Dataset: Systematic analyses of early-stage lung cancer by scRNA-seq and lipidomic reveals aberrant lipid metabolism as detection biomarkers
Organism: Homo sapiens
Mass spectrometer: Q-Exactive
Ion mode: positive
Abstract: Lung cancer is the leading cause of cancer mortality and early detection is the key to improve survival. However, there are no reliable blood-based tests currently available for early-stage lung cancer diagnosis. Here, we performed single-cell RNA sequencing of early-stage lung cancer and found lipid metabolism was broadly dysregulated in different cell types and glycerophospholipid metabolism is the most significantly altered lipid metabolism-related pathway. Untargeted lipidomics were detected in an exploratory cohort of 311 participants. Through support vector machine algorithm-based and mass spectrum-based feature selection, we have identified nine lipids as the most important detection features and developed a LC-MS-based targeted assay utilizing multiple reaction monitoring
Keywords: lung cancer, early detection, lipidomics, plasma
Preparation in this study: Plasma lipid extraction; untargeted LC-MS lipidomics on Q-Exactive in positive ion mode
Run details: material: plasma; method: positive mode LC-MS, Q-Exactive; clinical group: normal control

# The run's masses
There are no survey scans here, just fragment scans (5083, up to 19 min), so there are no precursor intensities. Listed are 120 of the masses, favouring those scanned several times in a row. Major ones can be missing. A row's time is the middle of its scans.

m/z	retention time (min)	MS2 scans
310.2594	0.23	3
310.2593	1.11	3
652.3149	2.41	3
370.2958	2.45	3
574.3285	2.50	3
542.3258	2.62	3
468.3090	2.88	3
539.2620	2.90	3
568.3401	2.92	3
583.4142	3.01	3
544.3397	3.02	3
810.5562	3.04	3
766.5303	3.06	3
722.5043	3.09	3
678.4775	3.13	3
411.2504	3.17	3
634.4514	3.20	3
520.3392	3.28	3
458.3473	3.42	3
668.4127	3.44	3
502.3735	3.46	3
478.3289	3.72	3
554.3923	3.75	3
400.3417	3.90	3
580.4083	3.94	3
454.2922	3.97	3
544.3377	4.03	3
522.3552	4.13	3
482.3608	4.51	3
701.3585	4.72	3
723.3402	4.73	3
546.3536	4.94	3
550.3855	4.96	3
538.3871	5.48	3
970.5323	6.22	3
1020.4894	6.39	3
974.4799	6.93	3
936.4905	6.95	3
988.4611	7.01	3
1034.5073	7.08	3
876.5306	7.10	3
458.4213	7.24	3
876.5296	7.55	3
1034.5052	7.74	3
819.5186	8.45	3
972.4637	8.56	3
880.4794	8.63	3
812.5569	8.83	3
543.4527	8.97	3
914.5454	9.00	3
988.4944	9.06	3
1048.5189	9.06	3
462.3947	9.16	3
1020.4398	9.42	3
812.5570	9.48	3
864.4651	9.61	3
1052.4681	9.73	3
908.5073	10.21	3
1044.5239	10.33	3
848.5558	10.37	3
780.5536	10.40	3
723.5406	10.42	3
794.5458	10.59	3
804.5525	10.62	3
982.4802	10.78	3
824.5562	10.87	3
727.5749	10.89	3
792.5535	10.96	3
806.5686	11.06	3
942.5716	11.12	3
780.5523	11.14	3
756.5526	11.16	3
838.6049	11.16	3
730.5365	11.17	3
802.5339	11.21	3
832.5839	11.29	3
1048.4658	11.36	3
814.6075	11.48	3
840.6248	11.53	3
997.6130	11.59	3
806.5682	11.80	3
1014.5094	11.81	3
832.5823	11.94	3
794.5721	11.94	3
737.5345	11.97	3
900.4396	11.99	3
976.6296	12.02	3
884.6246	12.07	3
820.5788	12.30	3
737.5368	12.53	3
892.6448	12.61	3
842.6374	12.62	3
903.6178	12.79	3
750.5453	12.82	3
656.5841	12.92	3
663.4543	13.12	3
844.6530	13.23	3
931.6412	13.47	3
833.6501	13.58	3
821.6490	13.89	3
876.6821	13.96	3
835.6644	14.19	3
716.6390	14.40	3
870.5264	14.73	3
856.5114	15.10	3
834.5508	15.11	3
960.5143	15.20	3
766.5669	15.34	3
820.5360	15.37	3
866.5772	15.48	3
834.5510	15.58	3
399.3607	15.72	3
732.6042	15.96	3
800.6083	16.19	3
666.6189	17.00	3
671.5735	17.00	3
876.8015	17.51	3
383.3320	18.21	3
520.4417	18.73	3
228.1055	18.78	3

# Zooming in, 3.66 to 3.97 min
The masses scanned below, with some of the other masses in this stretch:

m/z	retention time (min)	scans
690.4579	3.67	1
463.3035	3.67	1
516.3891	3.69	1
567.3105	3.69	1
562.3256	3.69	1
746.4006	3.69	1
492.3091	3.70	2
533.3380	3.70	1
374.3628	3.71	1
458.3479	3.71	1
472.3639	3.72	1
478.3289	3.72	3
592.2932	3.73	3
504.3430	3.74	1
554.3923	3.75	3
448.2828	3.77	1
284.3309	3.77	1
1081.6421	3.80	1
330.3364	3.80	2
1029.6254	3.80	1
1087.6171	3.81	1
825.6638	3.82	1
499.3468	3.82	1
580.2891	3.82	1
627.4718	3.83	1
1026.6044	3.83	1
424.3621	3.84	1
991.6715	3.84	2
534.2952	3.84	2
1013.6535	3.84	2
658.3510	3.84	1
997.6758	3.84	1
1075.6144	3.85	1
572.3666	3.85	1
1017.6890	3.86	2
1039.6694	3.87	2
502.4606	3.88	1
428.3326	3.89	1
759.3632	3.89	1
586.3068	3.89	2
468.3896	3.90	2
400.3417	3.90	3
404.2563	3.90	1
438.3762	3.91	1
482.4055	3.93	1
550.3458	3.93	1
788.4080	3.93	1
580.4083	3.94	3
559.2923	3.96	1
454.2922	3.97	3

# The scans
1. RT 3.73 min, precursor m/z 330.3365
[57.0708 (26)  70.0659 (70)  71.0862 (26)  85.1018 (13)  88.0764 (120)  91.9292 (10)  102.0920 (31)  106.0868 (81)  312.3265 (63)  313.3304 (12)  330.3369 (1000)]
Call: Ion formula C20H44NO2+; adduct and structure open. (p = 1.00).
Annotated peaks: m/z 330.3369 precursor; m/z 312.3265 C20H42NO+ loss of H2O; m/z 85.1018 C6H13+; m/z 71.0862 C5H11+; m/z 57.0708 C4H9+

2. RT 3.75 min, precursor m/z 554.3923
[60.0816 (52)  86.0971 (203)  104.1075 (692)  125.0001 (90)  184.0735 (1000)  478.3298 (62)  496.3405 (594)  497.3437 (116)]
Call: C26H57N3O7P+; most likely C26H53N2O7P as [M+NH4]+. No structure assigned. (p = 0.72).
Annotated peaks: m/z 496.3405 C24H51NO7P+ loss of C2H6N2; m/z 478.3298 C24H49NO6P+ loss of C2H8N2O; m/z 125.0001 C2H6O4P+; m/z 104.1075 C5H14NO+; m/z 86.0971 C5H12N+; m/z 60.0816 C3H10N+

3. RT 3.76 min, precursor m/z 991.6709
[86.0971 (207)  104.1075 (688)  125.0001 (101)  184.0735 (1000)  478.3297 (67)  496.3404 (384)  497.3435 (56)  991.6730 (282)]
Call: Ion formula C48H101N2O14P2+; adduct and structure open. (p = 0.98). Class: Glycerophospholipids.
Annotated peaks: m/z 991.6730 precursor; m/z 478.3297 C24H49NO6P+; m/z 104.1075 C5H14NO+; m/z 86.0971 C5H12N+

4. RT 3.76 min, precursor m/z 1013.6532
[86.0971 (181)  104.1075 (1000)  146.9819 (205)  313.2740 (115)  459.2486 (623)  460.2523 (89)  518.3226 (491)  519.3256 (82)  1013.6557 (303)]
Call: Ion formula C48H100N2NaO14P2+; adduct and structure open. (p = 0.99). Class: Glycerophospholipids.
Annotated peaks: m/z 1013.6557 precursor; m/z 104.1075 C5H14NO+; m/z 86.0971 C5H12N+

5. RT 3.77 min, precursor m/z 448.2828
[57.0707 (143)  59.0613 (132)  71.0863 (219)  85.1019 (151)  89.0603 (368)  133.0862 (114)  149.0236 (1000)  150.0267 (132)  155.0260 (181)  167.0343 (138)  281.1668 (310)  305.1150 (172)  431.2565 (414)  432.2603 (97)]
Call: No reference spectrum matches. No formula scored well. Losses from the precursor: NH3 to 431.2565. By mass alone: 89.0603 C4H9O2+, 85.1019 C6H13+, 71.0863 C5H11+, 59.0613 C2H7N2+, 57.0707 C4H9+. Often a marker: 89.0603 (polyethylene glycol unit); isomers are possible.

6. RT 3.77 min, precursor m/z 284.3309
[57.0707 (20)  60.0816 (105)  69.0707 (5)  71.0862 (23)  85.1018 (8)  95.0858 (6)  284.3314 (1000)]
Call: C19H42N+; most likely C19H42N as [M]+. No structure assigned. (p = 1.00). Class: Organonitrogen compounds.
Annotated peaks: m/z 284.3314 precursor; m/z 85.1018 C6H13+; m/z 71.0862 C5H11+; m/z 69.0707 C5H9+; m/z 60.0816 C3H10N+; m/z 57.0707 C4H9+
Ranked candidates for C19H42N [M]+: cetrimonium, CCCCCCCCCCCCCCCC[N+](C)(C)C, p=0.18; none of these, p=0.82

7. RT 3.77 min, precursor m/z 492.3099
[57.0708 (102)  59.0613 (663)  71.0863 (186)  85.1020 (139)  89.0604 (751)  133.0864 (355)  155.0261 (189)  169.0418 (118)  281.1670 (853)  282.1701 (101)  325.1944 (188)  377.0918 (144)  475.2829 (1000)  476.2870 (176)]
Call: Tentative composition C25H47ClNO6+. (p = 0.69).
Annotated peaks: m/z 475.2829 C25H44ClO6+ loss of NH3; m/z 169.0418 C9H10ClO+; m/z 155.0261 C8H8ClO+; m/z 85.1020 C6H13+; m/z 71.0863 C5H11+; m/z 57.0708 C4H9+
Ranked candidates for C25H43ClO6 [M+NH4]+: CCCCCCCCCc1ccc(OCCOCCOCCOCCOCCO)c(Cl)c1 (in silico), p=0.07; CCCCCCC(C)(C)c1ccc(OCCOCCOCCOCCOCCO)c(Cl)c1 (in silico), p=0.05; none of these, p=0.88

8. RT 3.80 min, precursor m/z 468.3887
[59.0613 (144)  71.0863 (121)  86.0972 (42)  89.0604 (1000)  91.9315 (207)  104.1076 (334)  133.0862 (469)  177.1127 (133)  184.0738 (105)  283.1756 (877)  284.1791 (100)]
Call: Ion formula C24H54NO7+; adduct and structure open. (p = 0.91).
Annotated peaks: m/z 283.1756 C12H27O7+; m/z 71.0863 C5H11+

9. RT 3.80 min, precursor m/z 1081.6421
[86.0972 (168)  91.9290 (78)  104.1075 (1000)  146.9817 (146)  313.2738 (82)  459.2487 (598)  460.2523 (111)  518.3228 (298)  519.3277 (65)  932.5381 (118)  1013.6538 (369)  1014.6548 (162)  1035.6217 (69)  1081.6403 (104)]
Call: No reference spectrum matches. No formula scored well. By mass alone: 104.1075 C5H14NO+, 86.0972 C5H12N+. Often a marker: 104.1075 (choline); isomers are possible.

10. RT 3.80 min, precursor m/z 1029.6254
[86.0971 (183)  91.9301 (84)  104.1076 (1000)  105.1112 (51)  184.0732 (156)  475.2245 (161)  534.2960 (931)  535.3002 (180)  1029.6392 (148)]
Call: Tentative composition C48H100KN2O14P2+. Another ion of the same compound would help confirm this. (p = 0.90).
Annotated peaks: m/z 1029.6392 precursor; m/z 104.1076 C5H14NO+; m/z 86.0971 C5H12N+

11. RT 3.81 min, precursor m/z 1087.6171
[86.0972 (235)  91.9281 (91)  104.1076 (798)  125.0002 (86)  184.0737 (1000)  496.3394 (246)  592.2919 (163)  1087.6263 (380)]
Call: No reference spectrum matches. No formula scored well. By mass alone: 104.1076 C5H14NO+, 86.0972 C5H12N+. Often a marker: 104.1076 (choline); isomers are possible.

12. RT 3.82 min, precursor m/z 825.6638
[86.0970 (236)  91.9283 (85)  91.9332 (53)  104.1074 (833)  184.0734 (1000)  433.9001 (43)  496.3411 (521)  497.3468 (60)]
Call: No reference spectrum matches. No formula scored well. By mass alone: 104.1074 C5H14NO+, 86.0970 C5H12N+. Often a marker: 104.1074 (choline); isomers are possible.

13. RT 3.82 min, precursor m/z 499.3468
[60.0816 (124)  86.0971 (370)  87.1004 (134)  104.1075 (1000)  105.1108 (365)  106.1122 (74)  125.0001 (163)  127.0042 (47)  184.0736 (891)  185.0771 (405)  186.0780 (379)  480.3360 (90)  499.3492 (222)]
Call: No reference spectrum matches. No formula scored well. By mass alone: 104.1075 C5H14NO+, 86.0971 C5H12N+, 60.0816 C3H10N+. Often a marker: 104.1075 (choline); isomers are possible.

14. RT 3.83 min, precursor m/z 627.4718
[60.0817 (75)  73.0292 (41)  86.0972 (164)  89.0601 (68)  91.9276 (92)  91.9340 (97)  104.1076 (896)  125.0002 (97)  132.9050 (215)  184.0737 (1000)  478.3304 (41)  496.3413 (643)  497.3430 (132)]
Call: C31H68N2O8P+; most likely C31H64NO8P as [M+NH4]+. No structure assigned. (p = 0.82).
Annotated peaks: m/z 496.3413 C24H51NO7P+; m/z 125.0002 C2H6O4P+; m/z 104.1076 C5H14NO+; m/z 86.0972 C5H12N+; m/z 73.0292 C3H5O2+; m/z 60.0817 C3H10N+
Ranked candidates for C31H64NO8P [M+NH4]+: CCCCCCCCCCCCCCCC(=O)OCC(COP(=O)([O-])OCC[N+](C)(C)C)OC(O)CCCCCC (in silico), p=0.07; CCCCCCCCCCCCCCCC(=O)OCC(COP(=O)([O-])OCC[N+](C)(C)C)OCCCCCCCO (in silico), p=0.06; none of these, p=0.87

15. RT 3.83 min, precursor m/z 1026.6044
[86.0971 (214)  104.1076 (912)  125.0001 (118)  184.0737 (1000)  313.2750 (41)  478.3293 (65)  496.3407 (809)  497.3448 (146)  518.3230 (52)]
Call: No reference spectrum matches. No formula scored well. By mass alone: 104.1076 C5H14NO+, 86.0971 C5H12N+. Often a marker: 104.1076 (choline); isomers are possible.

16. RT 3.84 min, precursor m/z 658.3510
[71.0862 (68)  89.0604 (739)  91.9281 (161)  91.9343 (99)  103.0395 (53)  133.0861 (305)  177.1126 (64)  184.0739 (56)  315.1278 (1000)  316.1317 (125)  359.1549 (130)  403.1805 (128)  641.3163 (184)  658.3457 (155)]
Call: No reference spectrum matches. No formula scored well. By mass alone: 103.0395 C4H7O3+, 89.0604 C4H9O2+, 71.0862 C5H11+. Often a marker: 89.0604 (polyethylene glycol unit); isomers are possible.

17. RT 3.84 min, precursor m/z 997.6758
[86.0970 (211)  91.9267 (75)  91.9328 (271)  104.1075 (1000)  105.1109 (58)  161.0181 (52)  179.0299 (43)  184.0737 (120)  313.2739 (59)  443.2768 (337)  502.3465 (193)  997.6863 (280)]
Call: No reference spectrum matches. No formula scored well. By mass alone: 104.1075 C5H14NO+, 86.0970 C5H12N+. Often a marker: 104.1075 (choline); isomers are possible.

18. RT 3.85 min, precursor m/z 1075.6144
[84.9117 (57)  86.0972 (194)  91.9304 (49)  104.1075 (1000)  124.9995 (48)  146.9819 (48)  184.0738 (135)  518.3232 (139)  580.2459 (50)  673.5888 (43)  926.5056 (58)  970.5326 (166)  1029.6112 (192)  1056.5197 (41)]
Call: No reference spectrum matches. No formula scored well. Losses from the precursor: CH2O2 to 1029.6112. By mass alone: 104.1075 C5H14NO+, 86.0972 C5H12N+. Often a marker: 104.1075 (choline); isomers are possible.

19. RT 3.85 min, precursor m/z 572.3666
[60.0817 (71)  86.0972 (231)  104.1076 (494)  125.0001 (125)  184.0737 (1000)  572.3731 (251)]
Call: [M+H]+ of LPC 22:4, C30H54NO7P. (p = 0.97).
Annotated peaks: m/z 572.3731 precursor; m/z 125.0001 C2H6O4P+; m/z 104.1076 C5H14NO+; m/z 86.0972 C5H12N+; m/z 60.0817 C3H10N+

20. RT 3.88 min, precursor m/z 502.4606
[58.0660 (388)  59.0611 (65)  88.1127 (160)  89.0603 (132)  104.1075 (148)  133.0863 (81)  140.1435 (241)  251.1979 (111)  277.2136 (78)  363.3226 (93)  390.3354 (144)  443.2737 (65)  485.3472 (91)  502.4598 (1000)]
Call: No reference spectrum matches. No formula scored well. By mass alone: 140.1435 C9H18N+, 104.1075 C5H14NO+, 89.0603 C4H9O2+, 88.1127 C5H14N+, 59.0611 C2H7N2+, 58.0660 C3H8N+. Often a marker: 104.1075 (choline), 89.0603 (polyethylene glycol unit); isomers are possible.

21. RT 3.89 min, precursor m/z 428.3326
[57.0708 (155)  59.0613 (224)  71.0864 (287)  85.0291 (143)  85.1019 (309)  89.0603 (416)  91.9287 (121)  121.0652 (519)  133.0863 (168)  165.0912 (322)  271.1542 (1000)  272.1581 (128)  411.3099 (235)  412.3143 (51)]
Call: C24H46NO5+; most likely C24H42O5 as [M+NH4]+. No structure assigned. (p = 0.98).
Annotated peaks: m/z 411.3099 C24H43O5+ loss of NH3; m/z 271.1542 C14H23O5+; m/z 165.0912 C10H13O2+; m/z 121.0652 C8H9O+; m/z 85.1019 C6H13+; m/z 85.0291 C4H5O2+; m/z 71.0864 C5H11+; m/z 57.0708 C4H9+

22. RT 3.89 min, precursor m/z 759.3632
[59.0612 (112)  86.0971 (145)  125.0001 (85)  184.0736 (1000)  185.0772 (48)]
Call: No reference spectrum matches. No formula scored well. By mass alone: 86.0971 C5H12N+, 59.0612 C2H7N2+.

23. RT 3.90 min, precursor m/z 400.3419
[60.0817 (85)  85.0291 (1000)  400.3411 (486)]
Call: Ion formula C23H46NO4+; adduct and structure open. (p = 1.00). Class: Fatty Acyls.
Annotated peaks: m/z 400.3411 precursor; m/z 85.0291 C4H5O2+; m/z 60.0817 C3H10N+

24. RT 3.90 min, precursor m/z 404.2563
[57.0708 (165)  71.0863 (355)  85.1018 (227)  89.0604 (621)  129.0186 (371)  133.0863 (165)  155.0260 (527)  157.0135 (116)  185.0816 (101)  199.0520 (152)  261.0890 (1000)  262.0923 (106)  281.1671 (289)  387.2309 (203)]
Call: C21H39ClNO4+; most likely C21H35ClO4 as [M+NH4]+. No structure assigned. This scan alone may not settle the call. (p = 0.89).
Annotated peaks: m/z 387.2309 C21H36ClO4+ loss of NH3; m/z 261.0890 C12H18ClO4+; m/z 199.0520 C10H12ClO2+; m/z 185.0816 C9H13O4+; m/z 155.0260 C8H8ClO+; m/z 129.0186 C5H5O4+; m/z 85.1018 C6H13+; m/z 71.0863 C5H11+; m/z 57.0708 C4H9+
Ranked candidates for C21H35ClO4 [M+NH4]+: 2-[2-[2-(2-chloro-4-nonylphenoxy)ethoxy]ethoxy]ethanol, CCCCCCCCCc1ccc(OCCOCCOCCO)c(Cl)c1, p=0.07; CCCCCCC(C)(C)c1ccc(OCCOCCOCCO)c(Cl)c1 (in silico), p=0.07; none of these, p=0.86

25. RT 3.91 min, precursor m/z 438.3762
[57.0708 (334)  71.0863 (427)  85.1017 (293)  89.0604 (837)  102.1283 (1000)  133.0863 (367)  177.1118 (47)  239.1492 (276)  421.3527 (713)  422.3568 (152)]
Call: Tentative composition C23H52NO6+. (p = 0.77). Class: Organooxygen compounds.
Annotated peaks: m/z 421.3527 C23H49O6+ loss of NH3; m/z 239.1492 C10H23O6+; m/z 85.1017 C6H13+; m/z 71.0863 C5H11+; m/z 57.0708 C4H9+

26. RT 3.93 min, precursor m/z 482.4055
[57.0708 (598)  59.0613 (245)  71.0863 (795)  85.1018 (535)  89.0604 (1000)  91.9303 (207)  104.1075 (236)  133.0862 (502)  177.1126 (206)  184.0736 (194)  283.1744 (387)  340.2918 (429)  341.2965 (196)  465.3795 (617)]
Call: Tentative composition C25H56NO7+. (p = 0.69).
Annotated peaks: m/z 465.3795 C25H53O7+ loss of NH3; m/z 283.1744 C12H27O7+; m/z 85.1018 C6H13+; m/z 71.0863 C5H11+; m/z 57.0708 C4H9+

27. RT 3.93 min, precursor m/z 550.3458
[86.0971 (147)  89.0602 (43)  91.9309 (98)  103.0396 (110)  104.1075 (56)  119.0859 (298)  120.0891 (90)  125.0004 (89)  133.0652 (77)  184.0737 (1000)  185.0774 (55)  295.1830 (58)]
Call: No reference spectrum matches. No formula scored well. By mass alone: 119.0859 C9H11+, 104.1075 C5H14NO+, 103.0396 C4H7O3+, 86.0971 C5H12N+.

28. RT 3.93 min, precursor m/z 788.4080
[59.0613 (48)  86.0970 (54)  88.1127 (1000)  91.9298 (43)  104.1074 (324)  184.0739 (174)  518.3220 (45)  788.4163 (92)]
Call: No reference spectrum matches. No formula scored well. By mass alone: 104.1074 C5H14NO+, 88.1127 C5H14N+, 86.0970 C5H12N+. Often a marker: 104.1074 (choline); isomers are possible.

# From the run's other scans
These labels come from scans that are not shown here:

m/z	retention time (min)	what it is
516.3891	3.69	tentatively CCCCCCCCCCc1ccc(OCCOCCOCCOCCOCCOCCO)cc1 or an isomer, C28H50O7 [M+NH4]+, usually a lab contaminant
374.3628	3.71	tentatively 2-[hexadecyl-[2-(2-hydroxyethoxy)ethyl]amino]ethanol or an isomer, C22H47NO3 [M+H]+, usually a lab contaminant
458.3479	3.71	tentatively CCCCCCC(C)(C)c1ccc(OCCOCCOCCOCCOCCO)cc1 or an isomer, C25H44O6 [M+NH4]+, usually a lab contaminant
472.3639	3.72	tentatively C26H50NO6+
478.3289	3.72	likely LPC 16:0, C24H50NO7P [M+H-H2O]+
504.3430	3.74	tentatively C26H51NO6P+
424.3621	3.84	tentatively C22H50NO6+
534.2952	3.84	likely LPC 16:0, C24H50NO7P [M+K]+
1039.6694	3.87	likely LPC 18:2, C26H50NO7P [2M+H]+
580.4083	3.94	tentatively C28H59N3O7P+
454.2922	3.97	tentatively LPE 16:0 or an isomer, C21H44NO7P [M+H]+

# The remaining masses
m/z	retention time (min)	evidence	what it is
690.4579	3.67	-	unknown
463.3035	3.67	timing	probably [M+Na]+ of the molecule that gives 458.3479 (tentatively CCCCCCC(C)(C)c1ccc(OCCOCCOCCOCCOCCO)cc1 or an isomer), usually a lab contaminant
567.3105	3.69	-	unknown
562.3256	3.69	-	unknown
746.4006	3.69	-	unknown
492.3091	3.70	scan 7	tentatively C25H47ClNO6+, in a PEG-type series, so probably a contaminant
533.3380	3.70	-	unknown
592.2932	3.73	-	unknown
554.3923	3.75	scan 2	probably C26H53N2O7P [M+NH4]+
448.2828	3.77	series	likely an ethoxylated polymer, one of a series 44.026 Da apart in neutral mass
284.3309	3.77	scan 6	probably C19H42N [M]+
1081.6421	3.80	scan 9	unknown
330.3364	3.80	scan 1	C20H44NO2+
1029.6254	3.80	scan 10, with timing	probably [2M+K]+ of the molecule that gives 534.2952 (likely LPC 16:0)
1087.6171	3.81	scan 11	unknown
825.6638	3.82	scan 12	unknown
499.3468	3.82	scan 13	unknown
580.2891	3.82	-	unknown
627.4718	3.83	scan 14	probably C31H64NO8P [M+NH4]+
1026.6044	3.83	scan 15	unknown
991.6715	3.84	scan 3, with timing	probably [2M+H]+ of the molecule that gives 534.2952 (likely LPC 16:0)
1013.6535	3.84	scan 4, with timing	probably [2M+Na]+ of the molecule that gives 534.2952 (likely LPC 16:0)
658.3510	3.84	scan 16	unknown
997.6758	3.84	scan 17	unknown
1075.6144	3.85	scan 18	unknown
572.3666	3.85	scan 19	LPC 22:4, C30H54NO7P [M+H]+
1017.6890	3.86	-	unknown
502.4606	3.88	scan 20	unknown
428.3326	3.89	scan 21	probably C24H42O5 [M+NH4]+
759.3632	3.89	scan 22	unknown
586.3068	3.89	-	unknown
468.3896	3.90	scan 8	C24H54NO7+
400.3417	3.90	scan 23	C23H46NO4+
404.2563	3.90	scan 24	probably C21H35ClO4 [M+NH4]+
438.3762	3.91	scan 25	tentatively C23H52NO6+
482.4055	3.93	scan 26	tentatively C25H56NO7+
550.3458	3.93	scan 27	unknown
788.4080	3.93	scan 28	unknown
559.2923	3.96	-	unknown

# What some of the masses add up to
- At 3.71 min, 2 masses probably come from one molecule, tentatively CCCCCCC(C)(C)c1ccc(OCCOCCOCCOCCOCCO)cc1 or an isomer (C25H44O6), usually a lab contaminant: 458.3479 [M+NH4]+ and 463.3035 [M+Na]+.
- At 3.84 min, 4 masses probably come from one molecule, likely LPC 16:0 (C24H50NO7P): 534.2952 [M+K]+, 991.6715 [2M+H]+, 1013.6535 [2M+Na]+ and 1029.6254 [2M+K]+.